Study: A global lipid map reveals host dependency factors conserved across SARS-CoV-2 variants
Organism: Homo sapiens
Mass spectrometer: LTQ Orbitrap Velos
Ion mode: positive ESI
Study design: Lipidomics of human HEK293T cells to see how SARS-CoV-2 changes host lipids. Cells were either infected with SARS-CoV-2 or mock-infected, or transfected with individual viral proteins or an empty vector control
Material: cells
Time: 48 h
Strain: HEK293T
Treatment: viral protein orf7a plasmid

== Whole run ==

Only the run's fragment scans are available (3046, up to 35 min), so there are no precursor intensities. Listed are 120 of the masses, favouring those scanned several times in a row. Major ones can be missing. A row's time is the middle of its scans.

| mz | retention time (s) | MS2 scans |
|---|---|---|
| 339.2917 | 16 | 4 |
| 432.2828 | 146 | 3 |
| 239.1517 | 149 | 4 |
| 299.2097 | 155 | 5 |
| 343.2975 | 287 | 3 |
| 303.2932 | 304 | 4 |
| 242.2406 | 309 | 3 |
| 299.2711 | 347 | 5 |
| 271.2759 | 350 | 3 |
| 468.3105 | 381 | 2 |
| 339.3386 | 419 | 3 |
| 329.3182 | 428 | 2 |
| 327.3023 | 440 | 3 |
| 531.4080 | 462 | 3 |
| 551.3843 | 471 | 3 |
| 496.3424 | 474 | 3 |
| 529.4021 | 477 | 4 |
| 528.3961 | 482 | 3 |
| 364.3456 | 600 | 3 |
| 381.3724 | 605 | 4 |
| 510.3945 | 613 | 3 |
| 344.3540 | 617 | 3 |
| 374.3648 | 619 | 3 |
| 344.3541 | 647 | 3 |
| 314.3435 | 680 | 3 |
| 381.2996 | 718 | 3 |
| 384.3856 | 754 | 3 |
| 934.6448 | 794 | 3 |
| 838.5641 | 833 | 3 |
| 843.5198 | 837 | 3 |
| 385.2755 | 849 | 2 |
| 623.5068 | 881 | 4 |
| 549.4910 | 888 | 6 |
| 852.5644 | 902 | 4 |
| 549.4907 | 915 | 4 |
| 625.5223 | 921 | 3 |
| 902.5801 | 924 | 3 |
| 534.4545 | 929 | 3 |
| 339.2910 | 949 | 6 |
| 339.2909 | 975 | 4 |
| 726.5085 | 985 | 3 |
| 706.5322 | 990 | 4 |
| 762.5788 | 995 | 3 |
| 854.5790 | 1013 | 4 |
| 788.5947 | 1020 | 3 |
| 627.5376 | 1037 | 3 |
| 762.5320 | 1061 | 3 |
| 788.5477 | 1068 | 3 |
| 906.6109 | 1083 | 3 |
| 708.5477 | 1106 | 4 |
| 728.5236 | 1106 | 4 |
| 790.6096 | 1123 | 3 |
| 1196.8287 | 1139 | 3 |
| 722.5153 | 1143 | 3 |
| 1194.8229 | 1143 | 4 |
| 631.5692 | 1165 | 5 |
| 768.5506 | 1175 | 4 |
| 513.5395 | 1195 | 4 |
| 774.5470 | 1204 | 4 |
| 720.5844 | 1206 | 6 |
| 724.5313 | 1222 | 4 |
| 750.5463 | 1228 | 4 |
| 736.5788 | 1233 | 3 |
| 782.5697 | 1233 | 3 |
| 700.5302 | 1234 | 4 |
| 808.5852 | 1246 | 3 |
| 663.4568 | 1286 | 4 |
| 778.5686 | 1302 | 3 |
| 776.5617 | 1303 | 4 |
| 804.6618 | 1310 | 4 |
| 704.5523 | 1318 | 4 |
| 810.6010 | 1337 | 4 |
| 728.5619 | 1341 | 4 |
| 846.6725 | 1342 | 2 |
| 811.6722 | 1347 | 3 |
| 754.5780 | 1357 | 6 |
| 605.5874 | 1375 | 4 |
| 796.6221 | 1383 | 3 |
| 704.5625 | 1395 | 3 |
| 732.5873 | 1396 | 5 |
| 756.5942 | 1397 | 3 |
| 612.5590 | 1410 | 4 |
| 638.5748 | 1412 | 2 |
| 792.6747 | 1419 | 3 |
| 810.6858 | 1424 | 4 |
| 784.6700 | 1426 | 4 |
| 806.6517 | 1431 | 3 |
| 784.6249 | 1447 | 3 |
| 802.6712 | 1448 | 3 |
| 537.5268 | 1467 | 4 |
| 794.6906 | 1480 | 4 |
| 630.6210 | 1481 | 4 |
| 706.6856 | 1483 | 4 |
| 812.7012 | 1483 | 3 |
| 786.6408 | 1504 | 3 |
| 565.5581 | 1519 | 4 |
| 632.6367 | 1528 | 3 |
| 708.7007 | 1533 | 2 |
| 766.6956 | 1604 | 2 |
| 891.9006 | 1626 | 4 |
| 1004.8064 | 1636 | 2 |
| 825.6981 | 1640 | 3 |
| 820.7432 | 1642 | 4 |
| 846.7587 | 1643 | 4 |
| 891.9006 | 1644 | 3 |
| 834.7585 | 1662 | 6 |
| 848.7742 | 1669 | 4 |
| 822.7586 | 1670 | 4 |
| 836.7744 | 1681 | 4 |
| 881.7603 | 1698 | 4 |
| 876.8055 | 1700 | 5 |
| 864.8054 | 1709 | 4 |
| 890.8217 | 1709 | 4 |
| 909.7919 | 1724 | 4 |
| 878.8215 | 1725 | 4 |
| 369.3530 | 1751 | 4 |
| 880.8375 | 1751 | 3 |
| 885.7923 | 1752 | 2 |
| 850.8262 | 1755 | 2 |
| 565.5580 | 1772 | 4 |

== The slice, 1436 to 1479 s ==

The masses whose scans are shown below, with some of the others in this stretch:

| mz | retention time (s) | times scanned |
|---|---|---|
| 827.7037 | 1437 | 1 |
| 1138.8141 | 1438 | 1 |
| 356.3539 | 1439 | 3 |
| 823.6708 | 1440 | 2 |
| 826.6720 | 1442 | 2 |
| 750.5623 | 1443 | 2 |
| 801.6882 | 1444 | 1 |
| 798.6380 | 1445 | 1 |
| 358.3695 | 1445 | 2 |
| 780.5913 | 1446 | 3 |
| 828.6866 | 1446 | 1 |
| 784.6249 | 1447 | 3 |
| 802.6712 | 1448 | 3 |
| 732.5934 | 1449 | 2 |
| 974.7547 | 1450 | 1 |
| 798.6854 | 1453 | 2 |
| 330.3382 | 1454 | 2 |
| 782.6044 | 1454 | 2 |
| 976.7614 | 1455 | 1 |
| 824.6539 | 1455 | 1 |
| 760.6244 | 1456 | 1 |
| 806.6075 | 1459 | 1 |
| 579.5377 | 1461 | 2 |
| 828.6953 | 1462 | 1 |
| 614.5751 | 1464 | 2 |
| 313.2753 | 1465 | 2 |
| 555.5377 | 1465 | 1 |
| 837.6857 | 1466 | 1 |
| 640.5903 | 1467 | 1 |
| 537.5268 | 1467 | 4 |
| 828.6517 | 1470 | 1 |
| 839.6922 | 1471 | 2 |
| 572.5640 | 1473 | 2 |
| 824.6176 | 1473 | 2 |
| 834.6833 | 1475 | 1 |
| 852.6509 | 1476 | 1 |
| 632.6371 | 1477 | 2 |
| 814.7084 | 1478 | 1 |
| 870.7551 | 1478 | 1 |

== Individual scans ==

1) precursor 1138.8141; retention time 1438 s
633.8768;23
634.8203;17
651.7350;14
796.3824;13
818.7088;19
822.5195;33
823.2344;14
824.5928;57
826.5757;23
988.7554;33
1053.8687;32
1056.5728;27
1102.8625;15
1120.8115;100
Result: Ion formula probably C60H114NO18+. The selected precursor is its M+2 isotope peak.

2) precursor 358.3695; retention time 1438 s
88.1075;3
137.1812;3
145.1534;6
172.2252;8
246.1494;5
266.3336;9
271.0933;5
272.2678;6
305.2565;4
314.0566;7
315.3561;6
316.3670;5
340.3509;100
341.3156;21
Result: Ion formula probably C22H48NO2+.

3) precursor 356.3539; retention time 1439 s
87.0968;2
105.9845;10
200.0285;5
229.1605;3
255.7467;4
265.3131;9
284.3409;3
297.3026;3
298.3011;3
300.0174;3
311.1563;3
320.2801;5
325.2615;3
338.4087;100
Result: The ion is C22H46NO2+. Some main peaks are unassigned, so the spectrum may be mixed.

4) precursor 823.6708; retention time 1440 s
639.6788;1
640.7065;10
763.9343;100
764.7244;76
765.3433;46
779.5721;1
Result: The ion is C46H93N2NaO6P+. This scan alone may not settle the call. Some main peaks are unassigned, so the spectrum may be mixed.

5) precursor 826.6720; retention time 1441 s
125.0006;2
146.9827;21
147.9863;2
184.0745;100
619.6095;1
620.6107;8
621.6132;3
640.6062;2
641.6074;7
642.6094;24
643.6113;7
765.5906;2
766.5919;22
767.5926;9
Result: Ion C48H93NO7P+, likely [M+H]+ of C48H92NO7P; structure open. Class: Glycerophospholipids.
Peak assignments:
  184.0745 = C5H15NO4P+
  641.6074 = C47H77+
  766.5919 = C45H83O7P+•

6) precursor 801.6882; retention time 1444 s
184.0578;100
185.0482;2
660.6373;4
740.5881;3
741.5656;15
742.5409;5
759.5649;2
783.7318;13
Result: Ion formula probably C46H94N2O6P+. This scan alone may not settle the call. Some main peaks are unassigned, so the spectrum may be mixed.

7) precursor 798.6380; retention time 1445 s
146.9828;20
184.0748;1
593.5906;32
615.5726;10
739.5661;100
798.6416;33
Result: Probably PC O-36:0, C44H90NO7P, as [M+Na]+.
Peak assignments:
  146.9828 = C2H5NaO4P+
  593.5906 = C39H77O3+
  739.5661 = C41H81NaO7P+ (C3H9N lost)
  798.6416 = C44H90NNaO7P+ (precursor)

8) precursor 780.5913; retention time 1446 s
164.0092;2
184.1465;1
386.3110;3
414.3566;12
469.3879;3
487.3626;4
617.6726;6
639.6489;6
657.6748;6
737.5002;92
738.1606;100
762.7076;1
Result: Ion formula probably C43H84NNaO7P+. Another ion of the same compound would help confirm this. Some main peaks are unassigned, so the spectrum may be mixed.

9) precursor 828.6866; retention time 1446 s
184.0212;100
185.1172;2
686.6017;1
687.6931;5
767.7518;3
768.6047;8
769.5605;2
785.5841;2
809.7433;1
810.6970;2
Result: Ion formula probably C48H95NO7P+. This scan alone may not settle the call. Some main peaks are unassigned, so the spectrum may be mixed.

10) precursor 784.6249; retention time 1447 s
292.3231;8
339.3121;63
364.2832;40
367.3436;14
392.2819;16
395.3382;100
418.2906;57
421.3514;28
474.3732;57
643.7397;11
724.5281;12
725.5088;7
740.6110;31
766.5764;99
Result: Ion formula probably C45H87NO7P+.

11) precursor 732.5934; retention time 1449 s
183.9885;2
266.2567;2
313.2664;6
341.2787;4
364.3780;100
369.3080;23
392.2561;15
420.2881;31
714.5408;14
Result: Ion formula probably C41H83NO7P+. Some main peaks are unassigned, so the spectrum may be mixed.

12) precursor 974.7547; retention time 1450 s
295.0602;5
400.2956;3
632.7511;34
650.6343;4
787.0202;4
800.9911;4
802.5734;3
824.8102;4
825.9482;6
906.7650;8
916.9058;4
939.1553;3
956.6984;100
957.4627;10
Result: Ion formula probably C54H104NO13+. This scan alone may not settle the call. Some main peaks are unassigned, so the spectrum may be mixed.

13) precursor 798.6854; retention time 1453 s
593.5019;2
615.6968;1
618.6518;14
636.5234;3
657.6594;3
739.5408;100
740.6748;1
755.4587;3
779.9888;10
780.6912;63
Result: Ion formula probably C47H92NO8+. This scan alone may not settle the call. Some main peaks are unassigned, so the spectrum may be mixed.

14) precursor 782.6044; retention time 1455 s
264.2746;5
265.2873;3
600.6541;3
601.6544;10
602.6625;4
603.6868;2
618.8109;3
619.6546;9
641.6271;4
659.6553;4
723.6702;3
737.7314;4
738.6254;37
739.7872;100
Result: Ion formula probably C43H86NNaO7P+. This scan alone may not settle the call. Some main peaks are unassigned, so the spectrum may be mixed.

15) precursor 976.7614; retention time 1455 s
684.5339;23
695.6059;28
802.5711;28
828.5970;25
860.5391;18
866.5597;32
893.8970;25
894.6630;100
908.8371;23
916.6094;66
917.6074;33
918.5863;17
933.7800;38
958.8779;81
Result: Ion formula probably C54H104NO13+. The selected precursor is its M+2 isotope peak.

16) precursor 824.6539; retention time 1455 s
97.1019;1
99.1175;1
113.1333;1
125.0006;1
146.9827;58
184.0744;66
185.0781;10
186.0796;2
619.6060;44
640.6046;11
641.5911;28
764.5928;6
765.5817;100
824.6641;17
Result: Ion formula probably C46H92NNaO7P+. Class: Glycerophospholipids.
Peak assignments:
  146.9827 = C2H5NaO4P+
  641.5911 = C43H77O3+
  765.5817 = C43H83NaO7P+ (C3H9N lost)
  824.6641 = C46H92NNaO7P+ (precursor)

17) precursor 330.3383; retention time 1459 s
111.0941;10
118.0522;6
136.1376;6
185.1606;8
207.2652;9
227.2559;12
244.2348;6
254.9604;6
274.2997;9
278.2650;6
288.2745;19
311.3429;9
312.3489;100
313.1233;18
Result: Ion formula probably C20H44NO2+. Some main peaks are unassigned, so the spectrum may be mixed.

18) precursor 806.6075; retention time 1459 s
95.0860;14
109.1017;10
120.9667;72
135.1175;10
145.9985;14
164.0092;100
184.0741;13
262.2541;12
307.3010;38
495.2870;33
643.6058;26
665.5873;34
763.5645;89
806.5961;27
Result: Ion formula probably C45H86NNaO7P+. Class: Glycerophospholipids.
Peak assignments:
  95.0860 = C7H11+
  109.1017 = C8H13+
  135.1175 = C10H15+
  145.9985 = C2H6NNaO3P+
  164.0092 = C2H8NNaO4P+
  262.2541 = C18H32N+
  307.3010 = C21H39O+
  495.2870 = C25H45NaO6P+
  665.5873 = C43H78NaO3+ (C2H8NO4P lost)
  763.5645 = C43H81NaO7P+ (C2H5N lost)

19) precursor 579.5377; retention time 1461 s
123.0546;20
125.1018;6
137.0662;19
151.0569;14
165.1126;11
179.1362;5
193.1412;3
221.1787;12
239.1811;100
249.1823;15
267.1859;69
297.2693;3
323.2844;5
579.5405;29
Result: The ion is C37H71O4+. This scan alone may not settle the call.

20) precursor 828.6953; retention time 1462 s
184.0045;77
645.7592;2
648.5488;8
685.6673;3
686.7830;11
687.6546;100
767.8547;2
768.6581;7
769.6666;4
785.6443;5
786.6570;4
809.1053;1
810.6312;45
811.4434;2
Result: Ion formula probably C48H94NO9+. This scan alone may not settle the call.

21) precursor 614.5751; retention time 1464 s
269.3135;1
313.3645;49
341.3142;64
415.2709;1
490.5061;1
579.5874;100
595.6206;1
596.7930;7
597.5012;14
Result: Ion formula probably C37H76NO5+. Some main peaks are unassigned, so the spectrum may be mixed.

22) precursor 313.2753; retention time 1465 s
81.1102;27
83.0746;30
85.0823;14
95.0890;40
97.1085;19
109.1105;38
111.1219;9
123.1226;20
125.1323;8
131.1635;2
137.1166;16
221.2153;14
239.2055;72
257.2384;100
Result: Ion formula probably C19H37O3+. This scan alone may not settle the call. Some main peaks are unassigned, so the spectrum may be mixed.

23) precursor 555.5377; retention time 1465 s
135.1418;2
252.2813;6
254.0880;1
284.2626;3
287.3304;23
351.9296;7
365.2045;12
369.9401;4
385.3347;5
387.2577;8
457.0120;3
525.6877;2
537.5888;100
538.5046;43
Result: Ion formula probably C35H71O4+. Another ion of the same compound would help confirm this. Some main peaks are unassigned, so the spectrum may be mixed.

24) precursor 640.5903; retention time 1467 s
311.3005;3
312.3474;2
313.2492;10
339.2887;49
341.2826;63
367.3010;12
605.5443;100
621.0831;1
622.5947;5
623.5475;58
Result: Ion formula probably C39H78NO5+. This scan alone may not settle the call.

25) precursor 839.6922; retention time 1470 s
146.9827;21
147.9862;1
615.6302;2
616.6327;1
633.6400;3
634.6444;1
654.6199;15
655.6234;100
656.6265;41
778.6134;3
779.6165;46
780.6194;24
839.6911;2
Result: A weak lead: SM 42:1;O2, C47H95N2O6P, [M+Na]+. The selected precursor is its M+2 isotope peak.

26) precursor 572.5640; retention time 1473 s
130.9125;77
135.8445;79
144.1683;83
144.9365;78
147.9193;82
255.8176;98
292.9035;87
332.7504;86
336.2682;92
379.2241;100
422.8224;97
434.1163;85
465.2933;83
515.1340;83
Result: Ion formula probably C35H74NO4+. This scan alone may not settle the call.

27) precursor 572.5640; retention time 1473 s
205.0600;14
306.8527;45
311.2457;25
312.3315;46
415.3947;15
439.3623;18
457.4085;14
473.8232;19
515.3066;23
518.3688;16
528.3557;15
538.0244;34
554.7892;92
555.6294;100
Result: Ion formula probably C35H74NO4+. This scan alone may not settle the call.

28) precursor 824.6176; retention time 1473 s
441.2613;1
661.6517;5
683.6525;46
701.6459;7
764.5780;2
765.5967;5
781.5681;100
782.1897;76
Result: The ion is C45H88NNaO8P+. This scan alone may not settle the call.

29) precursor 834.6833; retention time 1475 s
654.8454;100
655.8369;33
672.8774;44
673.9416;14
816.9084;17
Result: The ion is C48H93NNaO8+. Another ion of the same compound would help confirm this.

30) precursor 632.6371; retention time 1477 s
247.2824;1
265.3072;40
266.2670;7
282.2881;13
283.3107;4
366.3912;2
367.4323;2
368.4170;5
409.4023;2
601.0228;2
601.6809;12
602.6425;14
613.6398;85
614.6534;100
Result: Likely inorganic or metal-containing ion.

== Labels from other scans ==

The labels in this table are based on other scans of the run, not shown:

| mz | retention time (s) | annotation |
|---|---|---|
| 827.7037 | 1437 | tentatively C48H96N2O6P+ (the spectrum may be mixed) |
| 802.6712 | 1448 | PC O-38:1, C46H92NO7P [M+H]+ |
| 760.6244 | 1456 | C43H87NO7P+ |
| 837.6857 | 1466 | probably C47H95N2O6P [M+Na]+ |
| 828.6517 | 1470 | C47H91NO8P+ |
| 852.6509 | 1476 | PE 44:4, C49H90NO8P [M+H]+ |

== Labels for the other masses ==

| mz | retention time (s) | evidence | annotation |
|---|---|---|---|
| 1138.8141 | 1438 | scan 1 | perhaps an isotope peak of C60H114NO18+ |
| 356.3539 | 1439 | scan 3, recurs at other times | probably C22H46NO2+ (the spectrum may be mixed) (perhaps background, or a peak's tail) |
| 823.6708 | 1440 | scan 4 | probably C46H93N2NaO6P+ (the spectrum may be mixed) |
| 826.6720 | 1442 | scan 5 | probably C48H92NO7P [M+H]+ |
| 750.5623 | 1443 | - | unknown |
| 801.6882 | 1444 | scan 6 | tentatively C46H94N2O6P+ (the spectrum may be mixed) |
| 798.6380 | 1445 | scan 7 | likely PC O-36:0, C44H90NO7P [M+Na]+ |
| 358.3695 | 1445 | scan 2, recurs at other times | tentatively C22H48NO2+ (perhaps background, or a peak's tail) |
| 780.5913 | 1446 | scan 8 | tentatively C43H84NNaO7P+ (the spectrum may be mixed) |
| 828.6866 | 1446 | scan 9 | tentatively C48H95NO7P+ (the spectrum may be mixed) |
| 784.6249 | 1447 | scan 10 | tentatively C45H87NO7P+ |
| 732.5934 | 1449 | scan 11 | tentatively C41H83NO7P+ (the spectrum may be mixed) |
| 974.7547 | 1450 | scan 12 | tentatively C54H104NO13+ (the spectrum may be mixed) |
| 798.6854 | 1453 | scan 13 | tentatively C47H92NO8+ (the spectrum may be mixed) |
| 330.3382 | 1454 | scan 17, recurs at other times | tentatively C20H44NO2+ (the spectrum may be mixed) (perhaps background, or a peak's tail) |
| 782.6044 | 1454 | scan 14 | tentatively C43H86NNaO7P+ (the spectrum may be mixed) |
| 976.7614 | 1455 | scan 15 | perhaps an isotope peak of C54H104NO13+ |
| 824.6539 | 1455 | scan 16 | tentatively C46H92NNaO7P+ |
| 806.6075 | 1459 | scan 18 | tentatively C45H86NNaO7P+ |
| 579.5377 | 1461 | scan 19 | probably C37H71O4+ |
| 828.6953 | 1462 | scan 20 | tentatively C48H94NO9+ |
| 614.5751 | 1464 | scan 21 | tentatively C37H76NO5+ (the spectrum may be mixed) |
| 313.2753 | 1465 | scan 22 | tentatively C19H37O3+ (the spectrum may be mixed) |
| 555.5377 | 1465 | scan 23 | tentatively C35H71O4+ (the spectrum may be mixed) |
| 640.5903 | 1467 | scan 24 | tentatively C39H78NO5+ |
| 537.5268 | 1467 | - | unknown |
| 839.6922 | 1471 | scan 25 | perhaps an isotope peak of C47H95N2NaO6P+ |
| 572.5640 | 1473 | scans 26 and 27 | tentatively C35H74NO4+ |
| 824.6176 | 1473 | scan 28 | probably C45H88NNaO8P+ |
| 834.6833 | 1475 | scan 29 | probably C48H93NNaO8+ |
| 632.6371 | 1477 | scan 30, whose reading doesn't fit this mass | unknown |
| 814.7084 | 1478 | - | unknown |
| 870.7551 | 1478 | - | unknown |